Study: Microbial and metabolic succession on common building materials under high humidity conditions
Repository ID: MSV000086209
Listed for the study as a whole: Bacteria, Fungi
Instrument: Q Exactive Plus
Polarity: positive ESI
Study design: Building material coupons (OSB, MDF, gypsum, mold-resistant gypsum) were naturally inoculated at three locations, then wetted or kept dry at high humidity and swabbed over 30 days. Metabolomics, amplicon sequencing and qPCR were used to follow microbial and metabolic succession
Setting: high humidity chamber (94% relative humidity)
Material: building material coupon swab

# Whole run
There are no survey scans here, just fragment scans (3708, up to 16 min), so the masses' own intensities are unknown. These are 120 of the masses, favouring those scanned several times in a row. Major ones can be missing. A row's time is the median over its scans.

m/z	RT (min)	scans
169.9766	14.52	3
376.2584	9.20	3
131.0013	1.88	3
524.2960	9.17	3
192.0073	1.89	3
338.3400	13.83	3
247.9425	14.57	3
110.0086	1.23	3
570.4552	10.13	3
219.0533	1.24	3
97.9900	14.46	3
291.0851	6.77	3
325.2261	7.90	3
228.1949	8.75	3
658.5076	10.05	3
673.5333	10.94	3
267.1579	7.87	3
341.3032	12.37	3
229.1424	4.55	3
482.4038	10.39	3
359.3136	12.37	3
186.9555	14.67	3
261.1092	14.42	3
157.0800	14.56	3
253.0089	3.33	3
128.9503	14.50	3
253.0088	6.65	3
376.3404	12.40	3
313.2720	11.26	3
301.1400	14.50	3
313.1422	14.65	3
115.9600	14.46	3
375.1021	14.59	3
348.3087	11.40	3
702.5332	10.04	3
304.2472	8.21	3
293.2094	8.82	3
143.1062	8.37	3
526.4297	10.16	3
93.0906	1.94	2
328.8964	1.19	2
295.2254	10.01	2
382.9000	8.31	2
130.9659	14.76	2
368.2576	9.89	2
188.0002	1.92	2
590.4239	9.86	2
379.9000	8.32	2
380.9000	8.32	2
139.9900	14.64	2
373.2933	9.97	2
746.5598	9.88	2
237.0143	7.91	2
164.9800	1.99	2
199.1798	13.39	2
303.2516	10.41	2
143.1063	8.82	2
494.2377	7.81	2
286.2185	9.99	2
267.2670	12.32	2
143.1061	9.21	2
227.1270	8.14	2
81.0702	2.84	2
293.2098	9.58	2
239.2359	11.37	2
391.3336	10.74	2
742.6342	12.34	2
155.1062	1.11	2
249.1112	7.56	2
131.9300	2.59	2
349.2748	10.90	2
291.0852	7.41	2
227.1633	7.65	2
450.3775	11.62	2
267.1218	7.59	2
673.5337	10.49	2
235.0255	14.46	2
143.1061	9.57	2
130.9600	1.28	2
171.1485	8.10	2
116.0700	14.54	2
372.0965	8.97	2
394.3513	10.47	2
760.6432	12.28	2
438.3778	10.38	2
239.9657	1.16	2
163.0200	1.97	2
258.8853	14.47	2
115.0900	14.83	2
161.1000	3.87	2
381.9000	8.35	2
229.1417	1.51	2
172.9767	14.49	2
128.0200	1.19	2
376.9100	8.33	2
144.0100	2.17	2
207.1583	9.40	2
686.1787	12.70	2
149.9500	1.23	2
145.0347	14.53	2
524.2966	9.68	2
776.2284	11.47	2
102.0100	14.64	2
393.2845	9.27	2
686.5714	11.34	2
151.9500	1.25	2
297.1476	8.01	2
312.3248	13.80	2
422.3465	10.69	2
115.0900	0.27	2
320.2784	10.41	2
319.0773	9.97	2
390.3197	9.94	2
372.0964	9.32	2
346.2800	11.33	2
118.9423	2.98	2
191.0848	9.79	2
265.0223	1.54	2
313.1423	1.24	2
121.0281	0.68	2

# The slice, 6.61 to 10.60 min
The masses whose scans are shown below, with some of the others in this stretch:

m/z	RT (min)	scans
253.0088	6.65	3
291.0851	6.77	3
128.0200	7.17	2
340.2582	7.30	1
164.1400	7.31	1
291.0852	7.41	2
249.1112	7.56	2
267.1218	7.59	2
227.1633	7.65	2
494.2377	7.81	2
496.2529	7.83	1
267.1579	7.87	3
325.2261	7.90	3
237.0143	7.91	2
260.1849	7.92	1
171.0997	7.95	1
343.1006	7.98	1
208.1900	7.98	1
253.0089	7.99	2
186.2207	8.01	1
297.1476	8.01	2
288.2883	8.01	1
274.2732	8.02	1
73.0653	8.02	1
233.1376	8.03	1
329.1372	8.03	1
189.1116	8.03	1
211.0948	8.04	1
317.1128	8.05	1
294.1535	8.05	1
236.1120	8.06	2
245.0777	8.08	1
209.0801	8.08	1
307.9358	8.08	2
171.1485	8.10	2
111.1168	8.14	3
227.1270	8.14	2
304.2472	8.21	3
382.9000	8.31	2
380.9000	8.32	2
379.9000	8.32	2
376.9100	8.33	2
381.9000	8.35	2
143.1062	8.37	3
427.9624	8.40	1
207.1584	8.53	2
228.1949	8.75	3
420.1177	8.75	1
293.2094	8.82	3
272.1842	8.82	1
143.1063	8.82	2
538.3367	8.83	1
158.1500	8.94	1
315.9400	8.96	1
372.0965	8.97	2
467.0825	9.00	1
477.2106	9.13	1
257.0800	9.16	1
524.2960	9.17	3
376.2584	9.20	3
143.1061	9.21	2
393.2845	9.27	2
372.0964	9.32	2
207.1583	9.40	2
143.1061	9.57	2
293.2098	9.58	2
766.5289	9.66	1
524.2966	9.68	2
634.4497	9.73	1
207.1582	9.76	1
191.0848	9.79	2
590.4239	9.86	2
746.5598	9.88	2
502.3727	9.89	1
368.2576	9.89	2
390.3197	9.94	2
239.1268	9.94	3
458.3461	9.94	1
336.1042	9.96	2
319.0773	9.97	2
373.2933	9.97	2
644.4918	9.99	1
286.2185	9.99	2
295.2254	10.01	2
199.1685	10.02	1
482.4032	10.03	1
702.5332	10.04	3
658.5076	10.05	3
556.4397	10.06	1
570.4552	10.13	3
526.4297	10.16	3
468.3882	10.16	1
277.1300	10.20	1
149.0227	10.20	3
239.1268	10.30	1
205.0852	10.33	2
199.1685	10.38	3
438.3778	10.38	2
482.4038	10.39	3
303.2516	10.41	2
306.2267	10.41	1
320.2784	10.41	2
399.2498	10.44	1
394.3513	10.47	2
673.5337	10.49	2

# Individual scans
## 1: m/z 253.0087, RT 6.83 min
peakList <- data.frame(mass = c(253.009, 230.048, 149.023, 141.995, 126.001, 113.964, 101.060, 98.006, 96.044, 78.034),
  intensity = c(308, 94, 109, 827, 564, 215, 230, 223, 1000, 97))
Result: Likely Dipyrithione, [O-][n+]1ccccc1SSc1cccc[n+]1[O-] or a close isomer (C10H8N2O2S2, [M+H]+).
Annotated peaks:
253.009 = C10H9N2O2S2+ (precursor)
141.995 = C5H4NO2S+
126.001 = C5H4NOS+
113.964 = C3NO2S+
98.006 = C4H4NS+
96.044 = C5H6NO+
78.034 = C5H4N+
Candidates for C10H8N2O2S2 [M+H]+, with the chance of each:
0.44 Dipyrithione, [O-][n+]1ccccc1SSc1cccc[n+]1[O-]
0.56 not listed

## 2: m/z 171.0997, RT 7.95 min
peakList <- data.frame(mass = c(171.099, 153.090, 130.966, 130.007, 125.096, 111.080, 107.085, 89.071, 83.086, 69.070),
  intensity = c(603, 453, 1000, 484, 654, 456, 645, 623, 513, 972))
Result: Ion C9H15O3+, likely [M+H]+ of C9H14O3; structure open. This scan alone may not settle the call.
Annotated peaks:
171.099 = C9H15O3+ (precursor)
153.090 = C9H13O2+ (H2O lost)
125.096 = C8H13O+ (CH2O2 lost)
111.080 = C7H11O+ (C2H4O2 lost)
107.085 = C8H11+ (CH2O2 + H2O lost)
83.086 = C6H11+ (C3H4O3 lost)
69.070 = C5H9+
Candidates for C9H14O3 [M+H]+, with the chance of each:
0.18 4-hydroxybut-2-enyl 2-methylbut-2-enoate, CC=C(C)C(=O)OCC=CCO
0.04 Myrotheciumone A, CC1C2CC(=O)OC2CC1(C)O
0.78 not listed

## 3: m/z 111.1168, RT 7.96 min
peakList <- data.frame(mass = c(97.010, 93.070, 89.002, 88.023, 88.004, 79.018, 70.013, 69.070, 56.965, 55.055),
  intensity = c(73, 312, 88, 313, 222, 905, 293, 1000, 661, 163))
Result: Ion formula C8H15+; adduct and structure open. This scan alone may not settle the call. Much of the strong signal is not assigned to this ion.

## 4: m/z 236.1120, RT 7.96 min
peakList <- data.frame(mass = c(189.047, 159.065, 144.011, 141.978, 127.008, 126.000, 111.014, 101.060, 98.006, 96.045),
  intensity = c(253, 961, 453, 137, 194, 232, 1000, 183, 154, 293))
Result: Ion formula C9H18NO6+; adduct and structure open. Much of the strong signal is not assigned to this ion.

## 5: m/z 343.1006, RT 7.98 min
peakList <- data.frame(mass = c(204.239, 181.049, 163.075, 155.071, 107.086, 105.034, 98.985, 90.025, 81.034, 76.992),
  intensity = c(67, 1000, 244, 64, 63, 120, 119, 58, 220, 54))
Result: [M+H-H2O]+ of C15H20O10; a weak lead is COc1cc(C(=O)OCC2OC(O)C(O)C(O)C2O)cc(OC)c1O or something close to it.
Annotated peaks:
181.049 = C9H9O4+
163.075 = C10H11O2+
155.071 = C8H11O3+
107.086 = C8H11+
105.034 = C7H5O+
81.034 = C5H5O+

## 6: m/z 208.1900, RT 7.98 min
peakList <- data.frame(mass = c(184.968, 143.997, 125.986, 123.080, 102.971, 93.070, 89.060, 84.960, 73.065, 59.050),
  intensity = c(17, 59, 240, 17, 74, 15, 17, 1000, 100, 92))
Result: Best ion formula, uncertain: C10H26NO3+. This scan alone may not settle the call. Much of the strong signal is not assigned to this ion.

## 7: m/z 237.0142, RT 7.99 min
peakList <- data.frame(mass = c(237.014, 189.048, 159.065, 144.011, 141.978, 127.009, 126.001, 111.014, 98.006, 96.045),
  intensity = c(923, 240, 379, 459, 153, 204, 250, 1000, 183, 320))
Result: Best ion formula, uncertain: C10H9N2OS2+.
Annotated peaks:
237.014 = C10H9N2OS2+ (precursor)
189.048 = C10H9N2S+ (OS lost)
141.978 = C5H4NS2+ (C5H5NO lost)
126.001 = C5H4NOS+
98.006 = C4H4NS+
96.045 = C5H6NO+
Candidates for C10H8N2OS2 [M+H]+, with the chance of each:
0.16 1-oxido-2-(pyridin-2-yldisulfanyl)pyridin-1-ium, [O-][n+]1ccccc1SSc1ccccn1
0.07 2-pyridin-2-ylsulfinylsulfanylpyridine, [O-][S+](Sc1ccccn1)c1ccccn1
0.77 not listed

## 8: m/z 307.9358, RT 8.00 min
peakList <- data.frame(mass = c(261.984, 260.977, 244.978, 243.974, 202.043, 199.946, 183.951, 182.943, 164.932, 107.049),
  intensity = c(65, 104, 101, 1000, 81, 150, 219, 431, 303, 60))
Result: Reads as inorganic or metal-containing ion.

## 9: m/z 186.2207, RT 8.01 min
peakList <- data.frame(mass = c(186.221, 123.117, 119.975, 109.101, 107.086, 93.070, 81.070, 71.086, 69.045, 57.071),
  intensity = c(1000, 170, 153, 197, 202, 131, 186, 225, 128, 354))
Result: Ion formula C12H28N+; adduct and structure open.

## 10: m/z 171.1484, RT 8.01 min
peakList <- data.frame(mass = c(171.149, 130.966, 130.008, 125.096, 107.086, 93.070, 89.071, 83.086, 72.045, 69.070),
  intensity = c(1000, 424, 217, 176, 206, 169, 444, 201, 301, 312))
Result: [M+H]+ of C9H18N2O; a weak lead is 3-Cyclohexyl-1,1-dimethylurea, CN(C)C(=O)NC1CCCCC1 or something close to it.
Annotated peaks:
171.149 = C9H19N2O+ (precursor)
125.096 = C8H13O+ (CH6N2 lost)
107.086 = C8H11+
93.070 = C7H9+
89.071 = C3H9N2O+ (C6H10 lost)
83.086 = C6H11+ (C3H8N2O lost)
72.045 = C3H6NO+ (C6H13N lost)
69.070 = C5H9+
Candidates for C9H18N2O [M+H]+, with the chance of each:
0.40 3-Cyclohexyl-1,1-dimethylurea, CN(C)C(=O)NC1CCCCC1
0.60 not listed

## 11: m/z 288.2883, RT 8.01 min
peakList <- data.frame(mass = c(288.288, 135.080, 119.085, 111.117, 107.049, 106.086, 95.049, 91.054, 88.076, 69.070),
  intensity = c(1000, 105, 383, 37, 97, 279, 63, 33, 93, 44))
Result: Ion formula C17H38NO2+; adduct and structure open.

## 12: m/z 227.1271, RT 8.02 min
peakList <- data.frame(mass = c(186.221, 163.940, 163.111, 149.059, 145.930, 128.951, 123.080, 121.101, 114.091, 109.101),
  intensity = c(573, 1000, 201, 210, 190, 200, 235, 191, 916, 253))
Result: Ion C12H19O4+, likely [M+H]+ of C12H18O4; structure open. Much of the strong signal is not assigned to this ion.

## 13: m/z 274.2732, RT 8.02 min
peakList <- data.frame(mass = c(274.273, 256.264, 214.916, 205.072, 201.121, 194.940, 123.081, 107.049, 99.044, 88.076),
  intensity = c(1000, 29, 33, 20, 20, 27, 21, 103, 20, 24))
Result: Ion formula C16H36NO2+; adduct and structure open.

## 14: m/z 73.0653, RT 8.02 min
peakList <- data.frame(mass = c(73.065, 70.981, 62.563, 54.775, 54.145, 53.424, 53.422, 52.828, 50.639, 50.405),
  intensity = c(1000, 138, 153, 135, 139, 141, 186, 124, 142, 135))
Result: Ion formula C4H9O+; adduct and structure open. This scan alone may not settle the call.

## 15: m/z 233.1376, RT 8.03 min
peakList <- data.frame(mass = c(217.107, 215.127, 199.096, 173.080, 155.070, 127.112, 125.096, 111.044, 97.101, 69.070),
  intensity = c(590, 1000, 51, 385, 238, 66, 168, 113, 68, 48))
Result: Ion C11H21O5+, likely [M+H]+ of C11H20O5; structure open.
Annotated peaks:
217.107 = C10H17O5+ (CH4 lost)
215.127 = C11H19O4+ (H2O lost)
199.096 = C10H15O4+
173.080 = C8H13O4+ (C3H8O lost)
155.070 = C8H11O3+
127.112 = C8H15O+
125.096 = C8H13O+
111.044 = C6H7O2+
97.101 = C7H13+
69.070 = C5H9+

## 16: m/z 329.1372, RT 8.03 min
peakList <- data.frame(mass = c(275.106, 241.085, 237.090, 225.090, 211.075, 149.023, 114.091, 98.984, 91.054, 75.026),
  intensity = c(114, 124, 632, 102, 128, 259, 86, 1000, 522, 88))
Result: Ion C19H21O5+, likely [M+H]+ of C19H20O5; structure open.
Annotated peaks:
275.106 = C19H15O2+ (3 H2O lost)
241.085 = C15H13O3+ (C4H8O2 lost)
237.090 = C16H13O2+ (C3H8O3 lost)
225.090 = C15H13O2+
211.075 = C14H11O2+
149.023 = C8H5O3+
91.054 = C7H7+
Candidates for C19H20O5 [M+H]+, with the chance of each:
0.18 Casuarinondiol, O=C1CCC(O)Cc2ccc(O)c(c2)-c2cc(ccc2O)CC1O
0.07 O=C1CCc2ccc(O)c(c2)-c2cc(ccc2O)CC(O)C(O)C1
0.04 O=C1CCc2ccc(O)c(c2)-c2cc(ccc2O)CC(O)CC1O
0.71 not listed

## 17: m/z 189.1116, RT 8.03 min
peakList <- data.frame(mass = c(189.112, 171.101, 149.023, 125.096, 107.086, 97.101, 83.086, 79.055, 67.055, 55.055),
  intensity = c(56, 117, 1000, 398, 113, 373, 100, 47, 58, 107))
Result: [M+H]+ of C9H16O4; best candidate, uncertain: Azelaic acid, O=C(O)CCCCCCCC(=O)O.
Annotated peaks:
189.112 = C9H17O4+ (precursor)
171.101 = C9H15O3+ (H2O lost)
125.096 = C8H13O+ (CH2O2 + H2O lost)
107.086 = C8H11+
97.101 = C7H13+ (C2H4O4 lost)
83.086 = C6H11+
79.055 = C6H7+
67.055 = C5H7+
55.055 = C4H7+
Candidates for C9H16O4 [M+H]+, with the chance of each:
0.64 Azelaic acid, O=C(O)CCCCCCCC(=O)O
0.36 not listed

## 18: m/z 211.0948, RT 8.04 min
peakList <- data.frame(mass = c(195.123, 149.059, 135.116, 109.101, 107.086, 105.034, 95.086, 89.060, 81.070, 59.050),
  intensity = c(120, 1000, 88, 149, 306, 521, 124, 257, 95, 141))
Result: Comes out with scan 17, and together they fit one molecule, C9H16O4, as [M+H]+ there and [M+Na]+ here. The ion is then C9H16NaO4+.
Annotated peaks:
109.101 = C8H13+
107.086 = C8H11+
105.034 = C7H5O+
95.086 = C7H11+
89.060 = C4H9O2+
81.070 = C6H9+
59.050 = C3H7O+

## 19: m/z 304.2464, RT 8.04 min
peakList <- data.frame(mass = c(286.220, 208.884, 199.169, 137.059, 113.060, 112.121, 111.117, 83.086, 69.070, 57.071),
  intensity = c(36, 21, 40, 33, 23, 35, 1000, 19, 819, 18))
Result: Likely 2,2,4-Trimethyl-1,3-pentadienol diisobutyrate, CC(C)C(=O)OCC(C)(C)C(OC(=O)C(C)C)C(C)C (C16H30O4, [M+NH4]+). Likely class: Carboxylic acids and derivatives.
Annotated peaks:
111.117 = C8H15+
69.070 = C5H9+
Candidates for C16H30O4 [M+NH4]+, with the chance of each:
0.87 2,2,4-Trimethyl-1,3-pentadienol diisobutyrate, CC(C)C(=O)OCC(C)(C)C(OC(=O)C(C)C)C(C)C
0.13 not listed

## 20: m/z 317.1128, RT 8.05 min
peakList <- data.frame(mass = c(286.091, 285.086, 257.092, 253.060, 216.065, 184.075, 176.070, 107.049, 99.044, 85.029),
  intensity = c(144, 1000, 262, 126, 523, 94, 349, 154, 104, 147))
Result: Best ion formula, uncertain: C16H17N2O5+. The call may need more than this one scan.
Annotated peaks:
285.086 = C15H13N2O4+ (CH4O lost)
257.092 = C14H13N2O3+ (C2H4O2 lost)
253.060 = C14H9N2O3+
216.065 = C12H10NO3+
184.075 = C12H10NO+
176.070 = C10H10NO2+
107.049 = C7H7O+
99.044 = C5H7O2+
85.029 = C4H5O2+
Candidates for C16H16N2O5 [M+H]+, with the chance of each:
0.08 O=C(O)CCC(NC(=O)C=Cc1c[nH]c2ccccc12)C(=O)O (in silico)
0.03 O=C(O)CCC(NC(=O)C=Cc1cc2ccccc2[nH]1)C(=O)O (in silico)
0.89 not listed

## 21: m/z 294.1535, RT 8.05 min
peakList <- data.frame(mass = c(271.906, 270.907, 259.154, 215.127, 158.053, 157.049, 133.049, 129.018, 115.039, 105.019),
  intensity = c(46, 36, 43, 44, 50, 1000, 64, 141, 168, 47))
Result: Likely Triethyl citrate, CCOC(=O)CC(O)(CC(=O)OCC)C(=O)OCC (C12H20O7, [M+NH4]+).
Annotated peaks:
215.127 = C11H19O4+ (CH5NO3 lost)
157.049 = C7H9O4+
133.049 = C5H9O4+
129.018 = C5H5O4+
115.039 = C5H7O3+
105.019 = C3H5O4+
Candidates for C12H20O7 [M+NH4]+, with the chance of each:
0.87 Triethyl citrate, CCOC(=O)CC(O)(CC(=O)OCC)C(=O)OCC
0.13 not listed

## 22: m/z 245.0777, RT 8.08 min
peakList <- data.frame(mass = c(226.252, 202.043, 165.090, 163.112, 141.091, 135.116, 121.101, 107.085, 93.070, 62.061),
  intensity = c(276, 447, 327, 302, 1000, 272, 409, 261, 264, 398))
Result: Ion C12H14NaO4+, likely [M+Na]+ of C12H14O4; structure open.
Annotated peaks:
165.090 = C10H13O2+ (C2HNaO2 lost)
141.091 = C8H13O2+
121.101 = C9H13+
107.085 = C8H11+
93.070 = C7H9+
Candidates for C12H14O4 [M+Na]+, with the chance of each:
0.33 dimecrotic acid, COc1ccc(C(C)=CC(=O)O)c(OC)c1
0.05 5-(4-methoxyphenyl)-5-oxopentanoic acid, COc1ccc(C(=O)CCCC(=O)O)cc1
0.03 2,4-dihydroxy-5-(3-methylbut-3-enyl)benzoic acid, C=C(C)CCc1cc(C(=O)O)c(O)cc1O
0.59 not listed

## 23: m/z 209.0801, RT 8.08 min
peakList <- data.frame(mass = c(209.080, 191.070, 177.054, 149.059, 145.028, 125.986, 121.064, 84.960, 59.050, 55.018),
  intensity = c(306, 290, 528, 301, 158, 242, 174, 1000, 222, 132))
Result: Ion formula C11H13O4+; adduct and structure open.
Annotated peaks:
209.080 = C11H13O4+ (precursor)
191.070 = C11H11O3+ (H2O lost)
177.054 = C10H9O3+ (CH4O lost)
149.059 = C9H9O2+ (C2H4O2 lost)
145.028 = C9H5O2+
121.064 = C8H9O+ (C3H4O3 lost)
59.050 = C3H7O+
55.018 = C3H3O+
Candidates for C11H12O4 [M+H]+, with the chance of each:
0.19 Sinapaldehyde, COc1cc(C=CC=O)cc(OC)c1O
0.06 Methyl ferulate, COC(=O)C=Cc1ccc(O)c(OC)c1
0.75 not listed

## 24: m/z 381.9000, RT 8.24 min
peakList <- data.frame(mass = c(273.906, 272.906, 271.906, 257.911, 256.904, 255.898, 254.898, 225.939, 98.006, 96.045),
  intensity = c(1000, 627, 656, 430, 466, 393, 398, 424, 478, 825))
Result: Reads as inorganic or metal-containing ion.

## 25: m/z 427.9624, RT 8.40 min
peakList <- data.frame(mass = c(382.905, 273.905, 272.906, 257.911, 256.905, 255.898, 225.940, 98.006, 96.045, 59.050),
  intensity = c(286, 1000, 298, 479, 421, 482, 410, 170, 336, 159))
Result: Mass differences fit C2H7N to 382.905. Low-mass fragments fit 59.050 C3H7O+. No formula scored well. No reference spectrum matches.

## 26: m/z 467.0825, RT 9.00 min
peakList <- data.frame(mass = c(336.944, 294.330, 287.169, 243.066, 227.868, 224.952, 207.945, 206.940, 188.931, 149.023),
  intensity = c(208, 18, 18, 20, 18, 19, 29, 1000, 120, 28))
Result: Reads as inorganic or metal-containing ion.

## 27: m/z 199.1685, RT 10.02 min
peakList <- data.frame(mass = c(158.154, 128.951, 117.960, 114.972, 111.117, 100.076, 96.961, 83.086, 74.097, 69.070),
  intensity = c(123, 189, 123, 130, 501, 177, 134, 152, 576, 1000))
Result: Ion C12H23O2+, likely [M+H]+ of C12H22O2; structure open.
Annotated peaks:
111.117 = C8H15+ (C4H8O2 lost)
83.086 = C6H11+
69.070 = C5H9+

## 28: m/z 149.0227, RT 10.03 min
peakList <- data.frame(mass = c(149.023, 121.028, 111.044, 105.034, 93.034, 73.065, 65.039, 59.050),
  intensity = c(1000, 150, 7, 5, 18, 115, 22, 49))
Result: Ion formula C8H5O3+; adduct and structure open.
Annotated peaks:
149.023 = C8H5O3+ (precursor)
121.028 = C7H5O2+ (CO lost)
93.034 = C6H5O+ (C2O2 lost)
65.039 = C5H5+ (C3O3 lost)

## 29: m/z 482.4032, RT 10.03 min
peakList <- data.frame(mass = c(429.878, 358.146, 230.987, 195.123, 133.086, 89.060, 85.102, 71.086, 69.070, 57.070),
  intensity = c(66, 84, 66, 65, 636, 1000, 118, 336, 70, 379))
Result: Ion C25H56NO7+, likely [M+NH4]+ of C25H52O7; structure open.
Annotated peaks:
195.123 = C8H19O5+
85.102 = C6H13+
71.086 = C5H11+
69.070 = C5H9+
57.070 = C4H9+

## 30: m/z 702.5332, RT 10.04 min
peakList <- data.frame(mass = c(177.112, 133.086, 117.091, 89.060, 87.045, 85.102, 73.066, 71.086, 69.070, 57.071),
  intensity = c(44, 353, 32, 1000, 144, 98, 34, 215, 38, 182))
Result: Ion C35H76NO12+, likely [M+NH4]+ of C35H72O12; structure open.
Annotated peaks:
177.112 = C8H17O4+
133.086 = C6H13O3+
89.060 = C4H9O2+
87.045 = C4H7O2+
85.102 = C6H13+
71.086 = C5H11+
57.071 = C4H9+

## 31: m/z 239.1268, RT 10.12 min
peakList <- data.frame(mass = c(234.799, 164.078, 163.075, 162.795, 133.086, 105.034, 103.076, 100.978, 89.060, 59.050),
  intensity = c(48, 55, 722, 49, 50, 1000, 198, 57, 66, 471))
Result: Ion C13H19O4+, likely [M+H]+ of C13H18O4; structure open.
Annotated peaks:
163.075 = C10H11O2+ (C3H8O2 lost)
133.086 = C6H13O3+
105.034 = C7H5O+
103.076 = C5H11O2+
89.060 = C4H9O2+
59.050 = C3H7O+
Candidates for C13H18O4 [M+H]+, with the chance of each:
0.14 2-[2-(2-methoxyethoxy)ethoxy]-1-phenylethanone, COCCOCCOCC(=O)c1ccccc1
0.09 1-(2-hydroxypropoxy)propan-2-yl benzoate, CC(O)COCC(C)OC(=O)c1ccccc1
0.77 not listed

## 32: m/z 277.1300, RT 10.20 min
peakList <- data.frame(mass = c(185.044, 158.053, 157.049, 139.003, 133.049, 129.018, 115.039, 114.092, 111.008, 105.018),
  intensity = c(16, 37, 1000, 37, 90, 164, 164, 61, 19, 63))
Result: Triethyl citrate, CCOC(=O)CC(O)(CC(=O)OCC)C(=O)OCC; C12H20O7, [M+H]+. No standard was run.
Annotated peaks:
157.049 = C7H9O4+
133.049 = C5H9O4+
129.018 = C5H5O4+
115.039 = C5H7O3+
105.018 = C3H5O4+
Candidates for C12H20O7 [M+H]+, with the chance of each:
0.94 Triethyl citrate, CCOC(=O)CC(O)(CC(=O)OCC)C(=O)OCC
0.06 not listed

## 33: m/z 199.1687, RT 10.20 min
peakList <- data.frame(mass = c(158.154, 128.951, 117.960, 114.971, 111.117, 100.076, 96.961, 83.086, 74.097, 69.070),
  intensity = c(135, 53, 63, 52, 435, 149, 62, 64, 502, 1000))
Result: Ion C12H23O2+, likely [M+H]+ of C12H22O2; structure open.
Annotated peaks:
111.117 = C8H15+ (C4H8O2 lost)
83.086 = C6H11+
69.070 = C5H9+

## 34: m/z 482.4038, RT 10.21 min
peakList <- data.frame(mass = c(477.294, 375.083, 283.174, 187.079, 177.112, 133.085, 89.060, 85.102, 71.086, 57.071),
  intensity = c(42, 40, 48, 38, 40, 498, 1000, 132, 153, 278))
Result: Ion C25H56NO7+, likely [M+NH4]+ of C25H52O7; structure open.
Annotated peaks:
283.174 = C12H27O7+
85.102 = C6H13+
71.086 = C5H11+
57.071 = C4H9+

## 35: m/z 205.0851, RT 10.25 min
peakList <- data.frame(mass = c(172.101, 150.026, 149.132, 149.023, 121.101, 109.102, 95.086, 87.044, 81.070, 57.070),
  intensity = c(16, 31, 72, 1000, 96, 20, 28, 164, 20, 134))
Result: Ion formula C12H13O3+; adduct and structure open.
Annotated peaks:
149.023 = C8H5O3+ (C4H8 lost)
121.101 = C9H13+ (C3O3 lost)
87.044 = C4H7O2+
57.070 = C4H9+

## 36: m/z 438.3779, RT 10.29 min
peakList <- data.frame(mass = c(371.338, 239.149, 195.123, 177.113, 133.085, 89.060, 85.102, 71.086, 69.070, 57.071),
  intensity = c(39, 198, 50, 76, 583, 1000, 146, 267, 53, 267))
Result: Ion C23H52NO6+, likely [M+NH4]+ of C23H48O6; structure open.
Annotated peaks:
239.149 = C10H23O6+
195.123 = C8H19O5+
85.102 = C6H13+
71.086 = C5H11+
69.070 = C5H9+
57.071 = C4H9+

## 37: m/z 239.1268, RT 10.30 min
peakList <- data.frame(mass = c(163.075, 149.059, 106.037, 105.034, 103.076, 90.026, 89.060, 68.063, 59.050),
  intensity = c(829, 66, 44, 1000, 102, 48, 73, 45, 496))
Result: Ion C13H19O4+, likely [M+H]+ of C13H18O4; structure open.
Annotated peaks:
163.075 = C10H11O2+ (C3H8O2 lost)
149.059 = C9H9O2+ (C4H10O2 lost)
105.034 = C7H5O+
103.076 = C5H11O2+
89.060 = C4H9O2+
59.050 = C3H7O+
Candidates for C13H18O4 [M+H]+, with the chance of each:
0.14 2-[2-(2-methoxyethoxy)ethoxy]-1-phenylethanone, COCCOCCOCC(=O)c1ccccc1
0.09 1-(2-hydroxypropoxy)propan-2-yl benzoate, CC(O)COCC(C)OC(=O)c1ccccc1
0.77 not listed

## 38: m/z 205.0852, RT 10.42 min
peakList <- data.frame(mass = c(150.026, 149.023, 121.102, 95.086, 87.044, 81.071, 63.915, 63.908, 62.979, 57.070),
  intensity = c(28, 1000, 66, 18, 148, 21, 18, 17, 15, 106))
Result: Ion formula C12H13O3+; adduct and structure open.
Annotated peaks:
149.023 = C8H5O3+ (C4H8 lost)
121.102 = C9H13+ (C3O3 lost)
87.044 = C4H7O2+
57.070 = C4H9+

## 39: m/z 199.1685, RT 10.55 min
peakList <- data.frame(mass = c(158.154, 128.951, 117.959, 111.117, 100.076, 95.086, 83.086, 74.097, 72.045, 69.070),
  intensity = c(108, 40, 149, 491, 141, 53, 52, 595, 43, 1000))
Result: Ion C12H23O2+, likely [M+H]+ of C12H22O2; structure open.
Annotated peaks:
111.117 = C8H15+ (C4H8O2 lost)
95.086 = C7H11+
83.086 = C6H11+
69.070 = C5H9+

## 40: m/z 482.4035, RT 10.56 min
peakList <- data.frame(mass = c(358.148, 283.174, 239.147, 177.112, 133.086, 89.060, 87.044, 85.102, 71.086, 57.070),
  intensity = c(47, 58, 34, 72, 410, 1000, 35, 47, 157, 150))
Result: Ion C25H56NO7+, likely [M+NH4]+ of C25H52O7; structure open.
Annotated peaks:
283.174 = C12H27O7+
85.102 = C6H13+
71.086 = C5H11+
57.070 = C4H9+

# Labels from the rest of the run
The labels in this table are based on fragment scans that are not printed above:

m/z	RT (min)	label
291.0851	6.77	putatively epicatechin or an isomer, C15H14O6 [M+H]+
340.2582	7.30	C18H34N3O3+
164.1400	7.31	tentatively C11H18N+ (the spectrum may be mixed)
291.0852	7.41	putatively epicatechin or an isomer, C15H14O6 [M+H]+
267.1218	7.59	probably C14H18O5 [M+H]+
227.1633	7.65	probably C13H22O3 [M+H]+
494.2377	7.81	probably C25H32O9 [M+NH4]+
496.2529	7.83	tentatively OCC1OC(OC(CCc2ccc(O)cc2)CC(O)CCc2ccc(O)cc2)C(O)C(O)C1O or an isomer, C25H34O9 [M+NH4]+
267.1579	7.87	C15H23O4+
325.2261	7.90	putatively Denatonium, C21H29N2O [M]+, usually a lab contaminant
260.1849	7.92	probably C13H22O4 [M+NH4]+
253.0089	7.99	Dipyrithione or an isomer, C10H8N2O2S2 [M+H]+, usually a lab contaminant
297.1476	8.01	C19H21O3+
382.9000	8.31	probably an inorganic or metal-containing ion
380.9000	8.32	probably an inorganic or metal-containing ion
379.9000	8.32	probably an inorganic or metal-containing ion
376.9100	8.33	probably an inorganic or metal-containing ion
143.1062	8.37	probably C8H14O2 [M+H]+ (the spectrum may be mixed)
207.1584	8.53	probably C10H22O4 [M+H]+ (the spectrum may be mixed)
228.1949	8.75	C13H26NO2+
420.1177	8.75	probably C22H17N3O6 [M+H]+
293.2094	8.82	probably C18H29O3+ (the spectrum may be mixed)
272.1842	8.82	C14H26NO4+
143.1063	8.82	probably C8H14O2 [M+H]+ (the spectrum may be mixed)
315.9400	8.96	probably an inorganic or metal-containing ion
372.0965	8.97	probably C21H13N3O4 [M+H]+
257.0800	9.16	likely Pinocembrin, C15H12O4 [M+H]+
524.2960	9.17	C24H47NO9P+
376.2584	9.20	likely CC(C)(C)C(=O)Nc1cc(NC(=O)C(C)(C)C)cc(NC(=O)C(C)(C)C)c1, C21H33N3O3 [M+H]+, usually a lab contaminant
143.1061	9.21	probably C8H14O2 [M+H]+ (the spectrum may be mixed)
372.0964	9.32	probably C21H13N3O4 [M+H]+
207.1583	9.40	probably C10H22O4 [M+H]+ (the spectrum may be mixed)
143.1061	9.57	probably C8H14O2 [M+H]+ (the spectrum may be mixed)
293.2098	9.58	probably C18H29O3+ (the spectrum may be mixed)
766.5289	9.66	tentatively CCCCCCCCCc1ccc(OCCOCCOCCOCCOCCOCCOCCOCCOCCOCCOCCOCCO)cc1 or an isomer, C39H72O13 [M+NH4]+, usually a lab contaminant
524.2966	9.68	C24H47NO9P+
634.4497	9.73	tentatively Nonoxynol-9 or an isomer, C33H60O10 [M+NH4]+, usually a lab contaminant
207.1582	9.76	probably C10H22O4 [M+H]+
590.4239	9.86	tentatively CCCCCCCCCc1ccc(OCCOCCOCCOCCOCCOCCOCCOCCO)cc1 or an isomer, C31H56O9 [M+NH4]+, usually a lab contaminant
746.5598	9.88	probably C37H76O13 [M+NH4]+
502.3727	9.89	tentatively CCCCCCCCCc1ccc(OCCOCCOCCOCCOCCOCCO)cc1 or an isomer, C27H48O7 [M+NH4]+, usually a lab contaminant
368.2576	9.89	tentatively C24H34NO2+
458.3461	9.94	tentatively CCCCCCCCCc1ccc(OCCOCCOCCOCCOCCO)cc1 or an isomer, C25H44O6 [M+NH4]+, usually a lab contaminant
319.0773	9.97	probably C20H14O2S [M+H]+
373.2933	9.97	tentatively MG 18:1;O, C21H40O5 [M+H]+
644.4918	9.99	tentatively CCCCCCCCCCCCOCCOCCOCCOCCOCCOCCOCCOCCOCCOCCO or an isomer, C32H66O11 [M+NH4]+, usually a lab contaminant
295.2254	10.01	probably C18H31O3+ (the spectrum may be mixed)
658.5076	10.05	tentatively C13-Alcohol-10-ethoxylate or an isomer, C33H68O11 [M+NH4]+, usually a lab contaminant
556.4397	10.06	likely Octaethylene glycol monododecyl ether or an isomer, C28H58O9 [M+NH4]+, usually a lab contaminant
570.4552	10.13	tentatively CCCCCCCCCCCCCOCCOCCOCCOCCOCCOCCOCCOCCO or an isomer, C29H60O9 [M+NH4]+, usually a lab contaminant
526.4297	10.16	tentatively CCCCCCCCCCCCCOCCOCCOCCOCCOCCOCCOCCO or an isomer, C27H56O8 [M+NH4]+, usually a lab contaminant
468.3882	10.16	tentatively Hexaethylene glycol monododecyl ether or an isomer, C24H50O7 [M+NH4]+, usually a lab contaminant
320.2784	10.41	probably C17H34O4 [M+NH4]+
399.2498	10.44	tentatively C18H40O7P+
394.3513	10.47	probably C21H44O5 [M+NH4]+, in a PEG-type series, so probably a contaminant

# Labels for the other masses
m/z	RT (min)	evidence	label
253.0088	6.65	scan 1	likely Dipyrithione or an isomer, C10H8N2O2S2 [M+H]+, usually a lab contaminant
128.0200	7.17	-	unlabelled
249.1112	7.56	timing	probably [M+H-H2O]+ of the molecule that gives 267.1218 (C14H18O5)
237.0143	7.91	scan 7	tentatively C10H9N2OS2+
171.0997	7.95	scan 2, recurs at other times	probably C9H14O3 [M+H]+ (perhaps background, or a peak's tail)
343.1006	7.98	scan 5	tentatively COc1cc(C(=O)OCC2OC(O)C(O)C(O)C2O)cc(OC)c1O or an isomer, C15H20O10 [M+H-H2O]+
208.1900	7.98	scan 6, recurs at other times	tentatively C10H26NO3+ (the spectrum may be mixed) (perhaps background, or a peak's tail)
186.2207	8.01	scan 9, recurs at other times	probably C12H28N+ (perhaps background, or a peak's tail)
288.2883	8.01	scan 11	probably C17H38NO2+
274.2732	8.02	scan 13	probably C16H36NO2+
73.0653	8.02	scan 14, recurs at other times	probably C4H9O+ (perhaps background, or a peak's tail)
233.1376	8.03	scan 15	probably C11H20O5 [M+H]+
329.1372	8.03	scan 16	probably C19H20O5 [M+H]+
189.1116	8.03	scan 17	tentatively Azelaic acid, C9H16O4 [M+H]+
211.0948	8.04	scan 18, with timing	probably [M+Na]+ of the molecule that gives 189.1116 (tentatively Azelaic acid)
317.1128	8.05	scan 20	tentatively C16H17N2O5+
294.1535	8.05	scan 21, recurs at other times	likely Triethyl citrate, C12H20O7 [M+NH4]+, usually a lab contaminant (perhaps background, or a peak's tail)
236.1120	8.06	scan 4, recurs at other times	probably C9H18NO6+ (the spectrum may be mixed) (perhaps background, or a peak's tail)
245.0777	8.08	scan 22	probably C12H14O4 [M+Na]+
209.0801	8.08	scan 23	C11H13O4+
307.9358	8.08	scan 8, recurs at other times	probably an inorganic or metal-containing ion (perhaps background, or a peak's tail)
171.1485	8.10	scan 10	tentatively 3-Cyclohexyl-1,1-dimethylurea or an isomer, C9H18N2O [M+H]+
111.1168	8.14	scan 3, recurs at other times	probably C8H15+ (the spectrum may be mixed) (perhaps background, or a peak's tail)
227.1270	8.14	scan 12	probably C12H18O4 [M+H]+ (the spectrum may be mixed)
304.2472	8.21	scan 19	likely 2,2,4-Trimethyl-1,3-pentadienol diisobutyrate, C16H30O4 [M+NH4]+, usually a lab contaminant
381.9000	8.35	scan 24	probably an inorganic or metal-containing ion
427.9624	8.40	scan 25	unlabelled
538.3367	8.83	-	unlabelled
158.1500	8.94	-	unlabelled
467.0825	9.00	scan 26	probably an inorganic or metal-containing ion
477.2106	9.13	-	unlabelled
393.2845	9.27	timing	probably [M+NH4]+ of the molecule that gives 376.2584 (C21H33N3O3), usually a lab contaminant
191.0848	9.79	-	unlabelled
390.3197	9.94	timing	probably [M+NH4]+ of the molecule that gives 373.2933 (tentatively MG 18:1;O)
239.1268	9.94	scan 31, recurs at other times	probably C13H18O4 [M+H]+ (perhaps background, or a peak's tail)
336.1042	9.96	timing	probably [M+NH4]+ of the molecule that gives 319.0773 (C20H14O2S)
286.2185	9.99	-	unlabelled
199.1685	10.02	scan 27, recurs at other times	probably C12H22O2 [M+H]+ (perhaps background, or a peak's tail)
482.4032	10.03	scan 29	probably C25H52O7 [M+NH4]+, in a PEG-type series, so probably a contaminant
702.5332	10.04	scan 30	probably C35H72O12 [M+NH4]+
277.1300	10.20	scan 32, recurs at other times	Triethyl citrate, C12H20O7 [M+H]+, usually a lab contaminant (perhaps background, or a peak's tail)
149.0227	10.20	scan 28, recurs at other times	C8H5O3+ (perhaps background, or a peak's tail)
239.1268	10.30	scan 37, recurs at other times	probably C13H18O4 [M+H]+ (perhaps background, or a peak's tail)
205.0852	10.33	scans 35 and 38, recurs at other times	C12H13O3+ (perhaps background, or a peak's tail)
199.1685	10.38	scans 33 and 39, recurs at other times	probably C12H22O2 [M+H]+ (perhaps background, or a peak's tail)
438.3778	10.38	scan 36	probably C23H48O6 [M+NH4]+, in a PEG-type series, so probably a contaminant
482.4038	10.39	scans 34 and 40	probably C25H52O7 [M+NH4]+, in a PEG-type series, so probably a contaminant
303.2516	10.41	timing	probably [M+H]+ of the molecule that gives 320.2784 (C17H34O4)
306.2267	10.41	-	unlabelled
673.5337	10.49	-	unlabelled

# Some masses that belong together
- At 7.59 min, 2 masses probably come from one molecule, C14H18O5: 267.1218 [M+H]+ and 249.1112 [M+H-H2O]+.
- At 8.03 min, 2 masses probably come from one molecule, tentatively Azelaic acid (C9H16O4): 189.1116 [M+H]+ and 211.0948 [M+Na]+.
- At 9.20 min, 2 masses probably come from one molecule, likely CC(C)(C)C(=O)Nc1cc(NC(=O)C(C)(C)C)cc(NC(=O)C(C)(C)C)c1 (C21H33N3O3), usually a lab contaminant: 376.2584 [M+H]+ and 393.2845 [M+NH4]+.
- At 9.97 min, 2 masses probably come from one molecule, C20H14O2S: 319.0773 [M+H]+ and 336.1042 [M+NH4]+.
- At 9.97 min, 2 masses probably come from one molecule, tentatively MG 18:1;O (C21H40O5): 373.2933 [M+H]+ and 390.3197 [M+NH4]+.
- At 10.41 min, 2 masses probably come from one molecule, C17H34O4: 320.2784 [M+NH4]+ and 303.2516 [M+H]+.